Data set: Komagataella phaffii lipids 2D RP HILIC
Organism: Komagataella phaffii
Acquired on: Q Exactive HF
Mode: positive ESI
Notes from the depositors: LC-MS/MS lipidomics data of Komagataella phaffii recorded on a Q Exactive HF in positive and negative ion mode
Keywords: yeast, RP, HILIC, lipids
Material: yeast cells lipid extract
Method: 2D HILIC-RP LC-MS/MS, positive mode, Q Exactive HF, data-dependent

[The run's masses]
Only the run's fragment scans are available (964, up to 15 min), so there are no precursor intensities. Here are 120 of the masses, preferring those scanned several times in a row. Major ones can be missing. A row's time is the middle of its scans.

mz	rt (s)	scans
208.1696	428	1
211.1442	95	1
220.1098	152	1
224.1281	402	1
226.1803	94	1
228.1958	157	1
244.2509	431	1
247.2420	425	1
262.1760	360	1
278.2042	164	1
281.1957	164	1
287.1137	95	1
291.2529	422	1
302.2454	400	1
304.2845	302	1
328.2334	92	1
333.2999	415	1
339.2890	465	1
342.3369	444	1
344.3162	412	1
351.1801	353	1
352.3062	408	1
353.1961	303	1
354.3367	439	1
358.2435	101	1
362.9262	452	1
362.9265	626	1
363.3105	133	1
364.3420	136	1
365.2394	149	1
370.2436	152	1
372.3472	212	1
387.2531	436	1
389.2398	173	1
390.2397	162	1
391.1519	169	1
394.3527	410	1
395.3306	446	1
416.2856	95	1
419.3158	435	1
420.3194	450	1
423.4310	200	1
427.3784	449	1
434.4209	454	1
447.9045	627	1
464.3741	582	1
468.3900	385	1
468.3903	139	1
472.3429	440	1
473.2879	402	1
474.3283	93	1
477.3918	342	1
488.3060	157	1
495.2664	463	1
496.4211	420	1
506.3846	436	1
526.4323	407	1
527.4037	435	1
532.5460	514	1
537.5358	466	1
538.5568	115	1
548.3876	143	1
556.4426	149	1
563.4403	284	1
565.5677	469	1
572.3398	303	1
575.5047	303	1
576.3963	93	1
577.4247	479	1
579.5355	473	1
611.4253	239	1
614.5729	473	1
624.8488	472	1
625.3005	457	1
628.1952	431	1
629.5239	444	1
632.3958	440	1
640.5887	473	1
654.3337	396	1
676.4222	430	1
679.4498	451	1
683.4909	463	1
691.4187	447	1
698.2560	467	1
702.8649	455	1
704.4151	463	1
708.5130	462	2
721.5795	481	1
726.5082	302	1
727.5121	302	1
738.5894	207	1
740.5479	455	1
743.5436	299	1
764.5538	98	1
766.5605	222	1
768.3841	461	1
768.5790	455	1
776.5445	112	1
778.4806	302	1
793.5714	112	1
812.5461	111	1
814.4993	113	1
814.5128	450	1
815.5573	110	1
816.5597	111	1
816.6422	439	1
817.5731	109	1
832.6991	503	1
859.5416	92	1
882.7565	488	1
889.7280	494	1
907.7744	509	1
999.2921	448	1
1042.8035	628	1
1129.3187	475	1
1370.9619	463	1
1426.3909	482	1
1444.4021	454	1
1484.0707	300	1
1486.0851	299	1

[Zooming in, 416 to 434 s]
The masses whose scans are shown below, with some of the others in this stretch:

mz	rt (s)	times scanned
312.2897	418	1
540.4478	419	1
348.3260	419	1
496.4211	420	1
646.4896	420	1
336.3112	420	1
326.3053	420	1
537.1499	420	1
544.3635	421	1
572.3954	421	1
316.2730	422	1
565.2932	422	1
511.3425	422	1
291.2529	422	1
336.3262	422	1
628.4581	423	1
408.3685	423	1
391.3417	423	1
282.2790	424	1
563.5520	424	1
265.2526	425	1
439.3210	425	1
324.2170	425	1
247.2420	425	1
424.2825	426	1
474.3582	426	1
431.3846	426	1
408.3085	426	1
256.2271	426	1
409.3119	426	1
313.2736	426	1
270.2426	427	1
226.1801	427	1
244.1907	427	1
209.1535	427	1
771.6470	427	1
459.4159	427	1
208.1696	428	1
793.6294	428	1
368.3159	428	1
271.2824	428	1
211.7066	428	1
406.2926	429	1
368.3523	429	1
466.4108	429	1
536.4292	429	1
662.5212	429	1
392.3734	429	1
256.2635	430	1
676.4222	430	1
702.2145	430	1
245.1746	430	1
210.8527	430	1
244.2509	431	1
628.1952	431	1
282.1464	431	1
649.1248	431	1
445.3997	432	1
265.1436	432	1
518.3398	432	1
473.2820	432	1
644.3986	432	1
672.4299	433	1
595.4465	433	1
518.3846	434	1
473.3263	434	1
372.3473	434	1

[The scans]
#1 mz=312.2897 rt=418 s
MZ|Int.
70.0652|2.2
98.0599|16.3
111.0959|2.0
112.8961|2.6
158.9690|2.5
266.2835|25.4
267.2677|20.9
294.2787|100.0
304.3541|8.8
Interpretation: Composition C19H38NO2+; not identified further. Estimated probability 0.99.
Assigned peaks:
- 98.0599 = C5H8NO+
- 266.2835 = C18H36N+ (loss of CH2O2)
- 267.2677 = C18H35O+ (loss of CH3NO)
- 294.2787 = C19H36NO+ (loss of H2O)

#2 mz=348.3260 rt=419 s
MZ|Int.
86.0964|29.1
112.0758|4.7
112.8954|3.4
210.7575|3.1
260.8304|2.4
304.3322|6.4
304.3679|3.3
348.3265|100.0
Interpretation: Composition C23H42NO+; not identified further. Estimated probability 0.98. Class: Piperidines. A better scan would help confirm this.
Assigned peaks:
- 86.0964 = C5H12N+
- 112.0758 = C6H10NO+
- 348.3265 = C23H42NO+ precursor

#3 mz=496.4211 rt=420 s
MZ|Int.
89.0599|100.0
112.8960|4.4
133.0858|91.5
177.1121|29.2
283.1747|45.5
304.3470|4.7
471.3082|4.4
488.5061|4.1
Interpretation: C26H58NO7+; most likely C26H54O7 as [M+NH4]+. No structure assigned. Estimated probability 0.91.
Assigned peaks:
- 283.1747 = C12H27O7+

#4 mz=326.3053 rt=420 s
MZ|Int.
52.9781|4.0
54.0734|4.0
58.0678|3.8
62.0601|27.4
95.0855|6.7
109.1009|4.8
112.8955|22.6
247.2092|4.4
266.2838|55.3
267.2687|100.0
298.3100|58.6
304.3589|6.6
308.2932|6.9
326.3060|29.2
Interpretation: C20H40NO2+; most likely C20H39NO2 as [M+H]+. No structure assigned. Estimated probability 0.71.
Assigned peaks:
- 62.0601 = C2H8NO+
- 95.0855 = C7H11+
- 109.1009 = C8H13+
- 266.2838 = C18H36N+ (loss of C2H4O2)
- 267.2687 = C18H35O+ (loss of C2H5NO)
- 298.3100 = C19H40NO+ (loss of CO)
- 326.3060 = C20H40NO2+ precursor

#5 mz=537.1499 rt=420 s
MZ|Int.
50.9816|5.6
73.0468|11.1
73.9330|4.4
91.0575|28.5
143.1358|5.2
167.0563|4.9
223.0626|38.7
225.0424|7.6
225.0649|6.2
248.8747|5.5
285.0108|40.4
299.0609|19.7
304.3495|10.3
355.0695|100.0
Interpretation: Reads as siloxane background ion. Estimated probability 0.95.

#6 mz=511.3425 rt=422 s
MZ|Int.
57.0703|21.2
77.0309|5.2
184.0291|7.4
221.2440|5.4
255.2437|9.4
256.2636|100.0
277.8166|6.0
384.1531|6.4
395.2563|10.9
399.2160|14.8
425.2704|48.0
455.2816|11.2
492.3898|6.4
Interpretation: Mass differences fit C4H8 to 455.2816. Low-mass fragments fit 57.0703 C4H9+.

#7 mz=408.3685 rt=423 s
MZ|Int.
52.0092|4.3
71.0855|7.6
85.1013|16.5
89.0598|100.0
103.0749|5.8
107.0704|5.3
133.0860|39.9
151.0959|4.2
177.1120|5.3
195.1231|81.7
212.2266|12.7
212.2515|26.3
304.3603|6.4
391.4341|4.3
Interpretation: [M+NH4]+ of C22H46O5; a weak lead is 2-[2-[2-(2-tetradecoxyethoxy)ethoxy]ethoxy]ethanol, CCCCCCCCCCCCCCOCCOCCOCCOCCO or something close to it. Estimated probability 0.62. Class: Organooxygen compounds.
Assigned peaks:
- 71.0855 = C5H11+
- 85.1013 = C6H13+
- 103.0749 = C5H11O2+
- 107.0704 = C4H11O3+
- 151.0959 = C6H15O4+
- 195.1231 = C8H19O5+

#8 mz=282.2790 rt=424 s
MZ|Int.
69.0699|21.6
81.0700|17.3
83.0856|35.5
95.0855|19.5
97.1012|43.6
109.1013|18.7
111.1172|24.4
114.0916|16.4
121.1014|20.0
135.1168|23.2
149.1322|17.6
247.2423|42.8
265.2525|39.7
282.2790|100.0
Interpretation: Composition C18H36NO+; not identified further. Estimated probability 1.00. Class: Fatty Acyls.
Assigned peaks:
- 69.0699 = C5H9+
- 81.0700 = C6H9+
- 83.0856 = C6H11+
- 95.0855 = C7H11+
- 97.1012 = C7H13+
- 109.1013 = C8H13+
- 111.1172 = C8H15+
- 114.0916 = C6H12NO+
- 121.1014 = C9H13+
- 135.1168 = C10H15+
- 149.1322 = C11H17+
- 247.2423 = C18H31+ (loss of H2O + NH3)
- 265.2525 = C18H33O+ (loss of NH3)
- 282.2790 = C18H36NO+ precursor

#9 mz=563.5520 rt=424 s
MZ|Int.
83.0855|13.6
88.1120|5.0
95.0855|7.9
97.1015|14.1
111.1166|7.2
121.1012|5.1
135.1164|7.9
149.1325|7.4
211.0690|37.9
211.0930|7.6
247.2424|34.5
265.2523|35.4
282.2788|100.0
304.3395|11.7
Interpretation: Composition C36H71N2O2+; not identified further. Estimated probability 1.00.
Assigned peaks:
- 83.0855 = C6H11+
- 88.1120 = C5H14N+
- 95.0855 = C7H11+
- 97.1015 = C7H13+
- 111.1166 = C8H15+
- 121.1012 = C9H13+
- 135.1164 = C10H15+
- 149.1325 = C11H17+
- 247.2424 = C18H31+
- 265.2523 = C18H33O+
- 282.2788 = C18H36NO+

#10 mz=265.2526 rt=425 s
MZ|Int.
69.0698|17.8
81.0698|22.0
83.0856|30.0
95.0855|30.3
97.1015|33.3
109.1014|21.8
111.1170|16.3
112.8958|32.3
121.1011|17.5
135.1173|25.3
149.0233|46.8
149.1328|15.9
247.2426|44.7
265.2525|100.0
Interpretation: Composition C18H33O+; not identified further. Estimated probability 1.00.
Assigned peaks:
- 69.0698 = C5H9+
- 81.0698 = C6H9+
- 83.0856 = C6H11+
- 95.0855 = C7H11+
- 97.1015 = C7H13+
- 109.1014 = C8H13+
- 111.1170 = C8H15+
- 121.1011 = C9H13+
- 135.1173 = C10H15+
- 149.1328 = C11H17+
- 247.2426 = C18H31+ (loss of H2O)
- 265.2525 = C18H33O+ precursor

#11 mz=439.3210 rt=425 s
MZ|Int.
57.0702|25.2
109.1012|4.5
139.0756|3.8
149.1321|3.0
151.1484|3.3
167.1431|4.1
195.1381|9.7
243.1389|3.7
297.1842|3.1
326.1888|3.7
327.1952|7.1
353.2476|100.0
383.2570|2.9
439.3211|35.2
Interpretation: Composition C29H43O3+; not identified further. Estimated probability 0.97.
Assigned peaks:
- 57.0702 = C4H9+
- 109.1012 = C8H13+
- 167.1431 = C11H19O+
- 195.1381 = C12H19O2+
- 327.1952 = C21H27O3+
- 353.2476 = C24H33O2+ (loss of C5H10O)
- 439.3211 = C29H43O3+ precursor

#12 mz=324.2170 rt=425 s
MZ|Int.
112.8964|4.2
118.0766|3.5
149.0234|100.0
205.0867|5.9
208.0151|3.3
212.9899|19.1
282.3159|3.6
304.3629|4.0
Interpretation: Composition C18H30NO4+; not identified further. Estimated probability 0.97. Class: Benzene and substituted derivatives.
Assigned peaks:
- 149.0234 = C8H5O3+

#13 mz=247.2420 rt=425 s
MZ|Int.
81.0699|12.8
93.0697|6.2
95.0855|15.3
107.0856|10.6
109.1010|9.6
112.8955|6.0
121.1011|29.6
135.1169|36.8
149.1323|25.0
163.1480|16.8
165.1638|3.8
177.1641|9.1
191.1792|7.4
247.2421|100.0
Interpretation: Composition C18H31+; not identified further. May be an in-source fragment. Estimated probability 1.00.
Assigned peaks:
- 81.0699 = C6H9+
- 93.0697 = C7H9+
- 95.0855 = C7H11+
- 107.0856 = C8H11+
- 109.1010 = C8H13+
- 121.1011 = C9H13+
- 135.1169 = C10H15+
- 149.1323 = C11H17+ (loss of C7H14)
- 163.1480 = C12H19+ (loss of C6H12)
- 165.1638 = C12H21+ (loss of C6H10)
- 177.1641 = C13H21+ (loss of C5H10)
- 191.1792 = C14H23+ (loss of C4H8)
- 247.2421 = C18H31+ precursor

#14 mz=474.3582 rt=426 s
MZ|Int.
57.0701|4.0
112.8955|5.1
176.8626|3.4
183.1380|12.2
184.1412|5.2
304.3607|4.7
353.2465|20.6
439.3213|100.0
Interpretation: C29H48NO4+; most likely C29H44O4 as [M+NH4]+. No structure assigned. Estimated probability 0.94.
Assigned peaks:
- 183.1380 = C11H19O2+
- 439.3213 = C29H43O3+ (loss of H2O + NH3)

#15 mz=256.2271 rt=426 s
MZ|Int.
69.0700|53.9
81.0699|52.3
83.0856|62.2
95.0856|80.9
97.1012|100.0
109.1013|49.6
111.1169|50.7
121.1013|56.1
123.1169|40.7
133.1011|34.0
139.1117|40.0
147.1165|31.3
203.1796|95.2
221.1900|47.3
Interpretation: Composition C15H30NO2+; not identified further. Estimated probability 0.99.
Assigned peaks:
- 69.0700 = C5H9+
- 81.0699 = C6H9+
- 83.0856 = C6H11+
- 95.0856 = C7H11+
- 97.1012 = C7H13+
- 109.1013 = C8H13+
- 111.1169 = C8H15+
- 121.1013 = C9H13+
- 123.1169 = C9H15+
- 133.1011 = C10H13+
- 139.1117 = C9H15O+
- 203.1796 = C15H23+ (loss of 2 H2O + NH3)
- 221.1900 = C15H25O+ (loss of H2O + NH3)

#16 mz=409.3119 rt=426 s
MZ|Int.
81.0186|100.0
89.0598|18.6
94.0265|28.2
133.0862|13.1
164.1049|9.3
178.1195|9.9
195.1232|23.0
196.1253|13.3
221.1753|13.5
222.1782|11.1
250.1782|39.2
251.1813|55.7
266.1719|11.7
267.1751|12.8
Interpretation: Low-mass fragments fit 133.0862 C6H13O3+, 89.0598 C4H9O2+. Possible markers: 89.0598 (polyethylene glycol unit).

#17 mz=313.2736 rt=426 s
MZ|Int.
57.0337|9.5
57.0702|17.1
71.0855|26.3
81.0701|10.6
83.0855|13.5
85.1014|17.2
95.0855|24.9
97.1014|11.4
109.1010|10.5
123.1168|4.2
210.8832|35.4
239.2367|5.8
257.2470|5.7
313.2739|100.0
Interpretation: Composition C19H37O3+; not identified further. Estimated probability 1.00. Class: Glycerolipids.
Assigned peaks:
- 57.0337 = C3H5O+
- 57.0702 = C4H9+
- 71.0855 = C5H11+
- 81.0701 = C6H9+
- 83.0855 = C6H11+
- 85.1014 = C6H13+
- 95.0855 = C7H11+
- 97.1014 = C7H13+
- 109.1010 = C8H13+
- 123.1168 = C9H15+
- 239.2367 = C16H31O+ (loss of C3H6O2)
- 257.2470 = C16H33O2+ (loss of C3H4O)
- 313.2739 = C19H37O3+ precursor

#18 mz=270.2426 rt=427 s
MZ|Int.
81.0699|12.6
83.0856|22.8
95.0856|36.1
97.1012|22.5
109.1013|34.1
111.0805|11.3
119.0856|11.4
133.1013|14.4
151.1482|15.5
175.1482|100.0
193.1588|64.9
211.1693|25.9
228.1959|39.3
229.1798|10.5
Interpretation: Composition C16H32NO2+; not identified further. Estimated probability 0.90.
Assigned peaks:
- 81.0699 = C6H9+
- 83.0856 = C6H11+
- 95.0856 = C7H11+
- 97.1012 = C7H13+
- 109.1013 = C8H13+
- 111.0805 = C7H11O+
- 119.0856 = C9H11+
- 133.1013 = C10H13+
- 151.1482 = C11H19+
- 175.1482 = C13H19+
- 193.1588 = C13H21O+
- 211.1693 = C13H23O2+ (loss of C3H9N)
- 228.1959 = C13H26NO2+ (loss of C3H6)

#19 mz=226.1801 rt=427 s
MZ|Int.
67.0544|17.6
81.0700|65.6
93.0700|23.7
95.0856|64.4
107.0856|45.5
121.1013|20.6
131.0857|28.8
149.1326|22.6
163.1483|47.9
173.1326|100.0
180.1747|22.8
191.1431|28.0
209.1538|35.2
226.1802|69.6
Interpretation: Level 3: related to the [M+H-H2O]+ ion of Brassylic acid, O=C(O)CCCCCCCCCCCC(=O)O, with +HN -O (-0.9840 Da). Ion formula C13H24NO2+. Most simply O replaced by NH (such as acid to amide), position undetermined. The formula is firmer than the structure.
Assigned peaks:
- 81.0700 = C6H9+
- 93.0700 = C7H9+
- 95.0856 = C7H11+
- 107.0856 = C8H11+
- 121.1013 = C9H13+
- 131.0857 = C10H11+
- 149.1326 = C11H17+ (loss of C2H7NO2)
- 163.1483 = C12H19+ (loss of CH5NO2)
- 173.1326 = C13H17+ (loss of 2 H2O + NH3)
- 180.1747 = C12H22N+ (loss of CH2O2)
- 191.1431 = C13H19O+ (loss of H2O + NH3)
- 209.1538 = C13H21O2+ (loss of NH3)
- 226.1802 = C13H24NO2+ precursor

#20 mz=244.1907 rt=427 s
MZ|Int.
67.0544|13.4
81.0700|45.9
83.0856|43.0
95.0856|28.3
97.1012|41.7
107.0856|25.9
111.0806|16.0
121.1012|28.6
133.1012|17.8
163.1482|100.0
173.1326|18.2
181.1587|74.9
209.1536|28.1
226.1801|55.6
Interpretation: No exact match. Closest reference: Brassylic acid, O=C(O)CCCCCCCCCCCC(=O)O ([M+H]+ 245.1747), shifted by -0.9840 (+HN -O). Formula C13H25NO3, [M+H]+. Suggests O replaced by NH (such as acid to amide). The formula is firmer than the structure.
Assigned peaks:
- 67.0544 = C5H7+
- 81.0700 = C6H9+
- 83.0856 = C6H11+
- 95.0856 = C7H11+
- 97.1012 = C7H13+
- 107.0856 = C8H11+
- 111.0806 = C7H11O+
- 121.1012 = C9H13+
- 163.1482 = C12H19+
- 173.1326 = C13H17+
- 181.1587 = C12H21O+ (loss of CH5NO2)
- 209.1536 = C13H21O2+ (loss of H2O + NH3)
- 226.1801 = C13H24NO2+ (loss of H2O)

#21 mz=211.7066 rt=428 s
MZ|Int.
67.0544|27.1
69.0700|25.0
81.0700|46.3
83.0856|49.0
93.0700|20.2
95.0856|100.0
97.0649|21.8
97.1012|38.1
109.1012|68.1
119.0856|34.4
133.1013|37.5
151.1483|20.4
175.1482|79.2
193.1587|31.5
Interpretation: Not annotated.

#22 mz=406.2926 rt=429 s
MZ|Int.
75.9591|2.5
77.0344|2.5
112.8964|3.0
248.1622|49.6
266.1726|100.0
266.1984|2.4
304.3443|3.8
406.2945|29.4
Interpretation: Ion formula probably C22H41NNaO4+. Estimated probability 0.65.
Assigned peaks:
- 248.1622 = C13H23NNaO2+
- 266.1726 = C13H25NNaO3+
- 406.2945 = C22H41NNaO4+ precursor

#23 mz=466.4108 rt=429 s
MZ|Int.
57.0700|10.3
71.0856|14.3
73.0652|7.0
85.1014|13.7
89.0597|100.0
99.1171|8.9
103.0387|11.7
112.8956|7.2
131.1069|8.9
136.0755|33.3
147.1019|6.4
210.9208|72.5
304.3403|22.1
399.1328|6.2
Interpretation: Ion formula probably C25H56NO6+. Estimated probability 0.88. Class: Organooxygen compounds. A better scan would help confirm this.
Assigned peaks:
- 57.0700 = C4H9+
- 71.0856 = C5H11+
- 73.0652 = C4H9O+
- 85.1014 = C6H13+
- 99.1171 = C7H15+
- 103.0387 = C4H7O3+
- 131.1069 = C7H15O2+
- 147.1019 = C7H15O3+

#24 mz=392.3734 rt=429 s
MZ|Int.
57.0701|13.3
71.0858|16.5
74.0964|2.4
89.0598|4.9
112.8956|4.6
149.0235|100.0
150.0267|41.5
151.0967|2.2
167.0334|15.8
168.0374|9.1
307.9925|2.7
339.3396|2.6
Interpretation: C22H50NO4+; most likely C22H46O4 as [M+NH4]+. No structure assigned.

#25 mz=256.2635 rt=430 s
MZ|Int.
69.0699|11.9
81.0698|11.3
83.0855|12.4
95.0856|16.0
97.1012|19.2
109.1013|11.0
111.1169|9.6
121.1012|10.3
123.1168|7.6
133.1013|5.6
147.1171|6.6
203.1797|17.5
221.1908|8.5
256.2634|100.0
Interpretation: C16H34NO+; most likely C16H33NO as [M+H]+. No structure assigned. Estimated probability 0.73.
Assigned peaks:
- 69.0699 = C5H9+
- 81.0698 = C6H9+
- 83.0855 = C6H11+
- 95.0856 = C7H11+
- 97.1012 = C7H13+
- 109.1013 = C8H13+
- 111.1169 = C8H15+
- 121.1012 = C9H13+
- 123.1168 = C9H15+
- 256.2634 = C16H34NO+ precursor

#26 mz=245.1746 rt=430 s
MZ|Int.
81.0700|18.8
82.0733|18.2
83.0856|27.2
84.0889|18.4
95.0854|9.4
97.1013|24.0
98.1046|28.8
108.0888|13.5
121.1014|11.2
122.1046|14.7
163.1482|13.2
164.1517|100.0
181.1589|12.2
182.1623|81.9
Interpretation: C13H25O4+; most likely C13H24O4 as [M+H]+. No structure assigned. Much of the strong signal is not assigned to this ion.

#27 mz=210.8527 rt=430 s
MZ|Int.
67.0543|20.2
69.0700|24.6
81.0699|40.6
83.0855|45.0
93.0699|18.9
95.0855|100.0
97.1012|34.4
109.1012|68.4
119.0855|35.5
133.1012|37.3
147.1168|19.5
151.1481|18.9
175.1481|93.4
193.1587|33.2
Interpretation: No annotation.

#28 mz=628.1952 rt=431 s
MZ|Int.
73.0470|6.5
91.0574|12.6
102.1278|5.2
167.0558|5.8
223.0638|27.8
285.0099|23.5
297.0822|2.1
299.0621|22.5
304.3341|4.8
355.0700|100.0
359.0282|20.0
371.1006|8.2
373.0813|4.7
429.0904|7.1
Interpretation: Reads as siloxane background ion. Estimated probability 0.95.

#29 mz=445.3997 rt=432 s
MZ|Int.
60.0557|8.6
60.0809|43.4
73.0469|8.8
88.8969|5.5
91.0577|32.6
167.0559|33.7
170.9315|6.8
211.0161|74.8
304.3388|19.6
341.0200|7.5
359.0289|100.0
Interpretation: Reads as siloxane background ion. Estimated probability 0.95.

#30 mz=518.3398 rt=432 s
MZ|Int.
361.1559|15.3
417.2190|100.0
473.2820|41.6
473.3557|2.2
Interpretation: Mass differences fit C2H7N to 473.2820. Ranked ion formulas (unconfirmed): C30H49NO4P+ 0.30.

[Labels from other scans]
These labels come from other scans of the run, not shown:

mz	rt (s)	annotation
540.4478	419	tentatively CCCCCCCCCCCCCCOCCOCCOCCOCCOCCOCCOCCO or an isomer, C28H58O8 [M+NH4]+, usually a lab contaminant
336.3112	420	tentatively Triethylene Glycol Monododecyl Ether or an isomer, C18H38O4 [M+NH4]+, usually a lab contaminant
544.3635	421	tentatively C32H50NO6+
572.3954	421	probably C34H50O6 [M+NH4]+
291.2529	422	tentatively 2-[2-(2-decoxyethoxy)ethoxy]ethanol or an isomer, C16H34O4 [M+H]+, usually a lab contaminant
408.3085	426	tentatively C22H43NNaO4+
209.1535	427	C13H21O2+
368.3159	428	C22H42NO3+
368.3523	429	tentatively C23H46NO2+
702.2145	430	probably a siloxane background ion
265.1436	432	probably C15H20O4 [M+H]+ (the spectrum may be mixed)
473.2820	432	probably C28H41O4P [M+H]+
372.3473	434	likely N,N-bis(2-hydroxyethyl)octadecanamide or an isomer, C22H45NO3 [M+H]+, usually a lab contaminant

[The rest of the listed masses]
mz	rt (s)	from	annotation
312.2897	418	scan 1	C19H38NO2+
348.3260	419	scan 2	probably C23H42NO+
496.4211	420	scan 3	probably C26H54O7 [M+NH4]+
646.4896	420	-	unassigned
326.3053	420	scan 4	probably C20H39NO2 [M+H]+
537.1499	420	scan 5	probably a siloxane background ion
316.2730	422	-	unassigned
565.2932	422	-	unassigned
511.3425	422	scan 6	unassigned
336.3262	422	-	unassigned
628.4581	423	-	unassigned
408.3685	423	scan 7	tentatively 2-[2-[2-(2-tetradecoxyethoxy)ethoxy]ethoxy]ethanol or an isomer, C22H46O5 [M+NH4]+, usually a lab contaminant
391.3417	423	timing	probably [M+H]+ of the molecule that gives 408.3685 (C22H46O5), usually a lab contaminant
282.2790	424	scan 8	C18H36NO+
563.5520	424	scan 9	C36H71N2O2+
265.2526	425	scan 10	C18H33O+
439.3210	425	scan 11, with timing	probably [M+H-H2O]+ of the molecule that gives 474.3582 (C29H44O4)
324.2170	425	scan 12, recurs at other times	C18H30NO4+ (perhaps background, or a peak's tail)
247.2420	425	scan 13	C18H31+
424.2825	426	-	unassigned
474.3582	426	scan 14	probably C29H44O4 [M+NH4]+
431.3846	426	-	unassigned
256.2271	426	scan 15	C15H30NO2+
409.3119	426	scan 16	unassigned
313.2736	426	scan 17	C19H37O3+
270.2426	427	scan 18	C16H32NO2+
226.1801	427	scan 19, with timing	probably [M+H-H2O]+ of the molecule that gives 244.1907 (C13H25NO3)
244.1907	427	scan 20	probably C13H25NO3 [M+H]+
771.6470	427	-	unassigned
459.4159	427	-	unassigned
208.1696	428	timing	probably [M+H-2H2O]+ of the molecule that gives 244.1907 (C13H25NO3)
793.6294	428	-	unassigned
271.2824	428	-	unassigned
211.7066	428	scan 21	unassigned
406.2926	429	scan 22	tentatively C22H41NNaO4+
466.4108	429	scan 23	tentatively C25H56NO6+
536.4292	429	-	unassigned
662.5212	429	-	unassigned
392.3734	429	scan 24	probably C22H46O4 [M+NH4]+
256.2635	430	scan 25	probably C16H33NO [M+H]+
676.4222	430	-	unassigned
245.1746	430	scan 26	probably C13H24O4 [M+H]+ (the spectrum may be mixed)
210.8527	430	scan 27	unassigned
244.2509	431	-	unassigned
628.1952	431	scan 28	probably a siloxane background ion
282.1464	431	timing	probably [M+K]+ of the molecule that gives 244.1907 (C13H25NO3)
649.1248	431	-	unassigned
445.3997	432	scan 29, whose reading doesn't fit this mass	unassigned
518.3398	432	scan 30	unassigned
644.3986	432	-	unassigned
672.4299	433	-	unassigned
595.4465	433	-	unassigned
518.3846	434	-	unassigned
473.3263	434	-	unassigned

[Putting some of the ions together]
- At 423 s, 2 masses probably come from one molecule, tentatively 2-[2-[2-(2-tetradecoxyethoxy)ethoxy]ethoxy]ethanol or an isomer (C22H46O5), usually a lab contaminant: 408.3685 [M+NH4]+ and 391.3417 [M+H]+.
- At 426 s, 2 masses probably come from one molecule, C29H44O4: 474.3582 [M+NH4]+ and 439.3210 [M+H-H2O]+.
- At 427 s, 4 masses probably come from one molecule, C13H25NO3: 244.1907 [M+H]+, 282.1464 [M+K]+, 226.1801 [M+H-H2O]+ and 208.1696 [M+H-2H2O]+.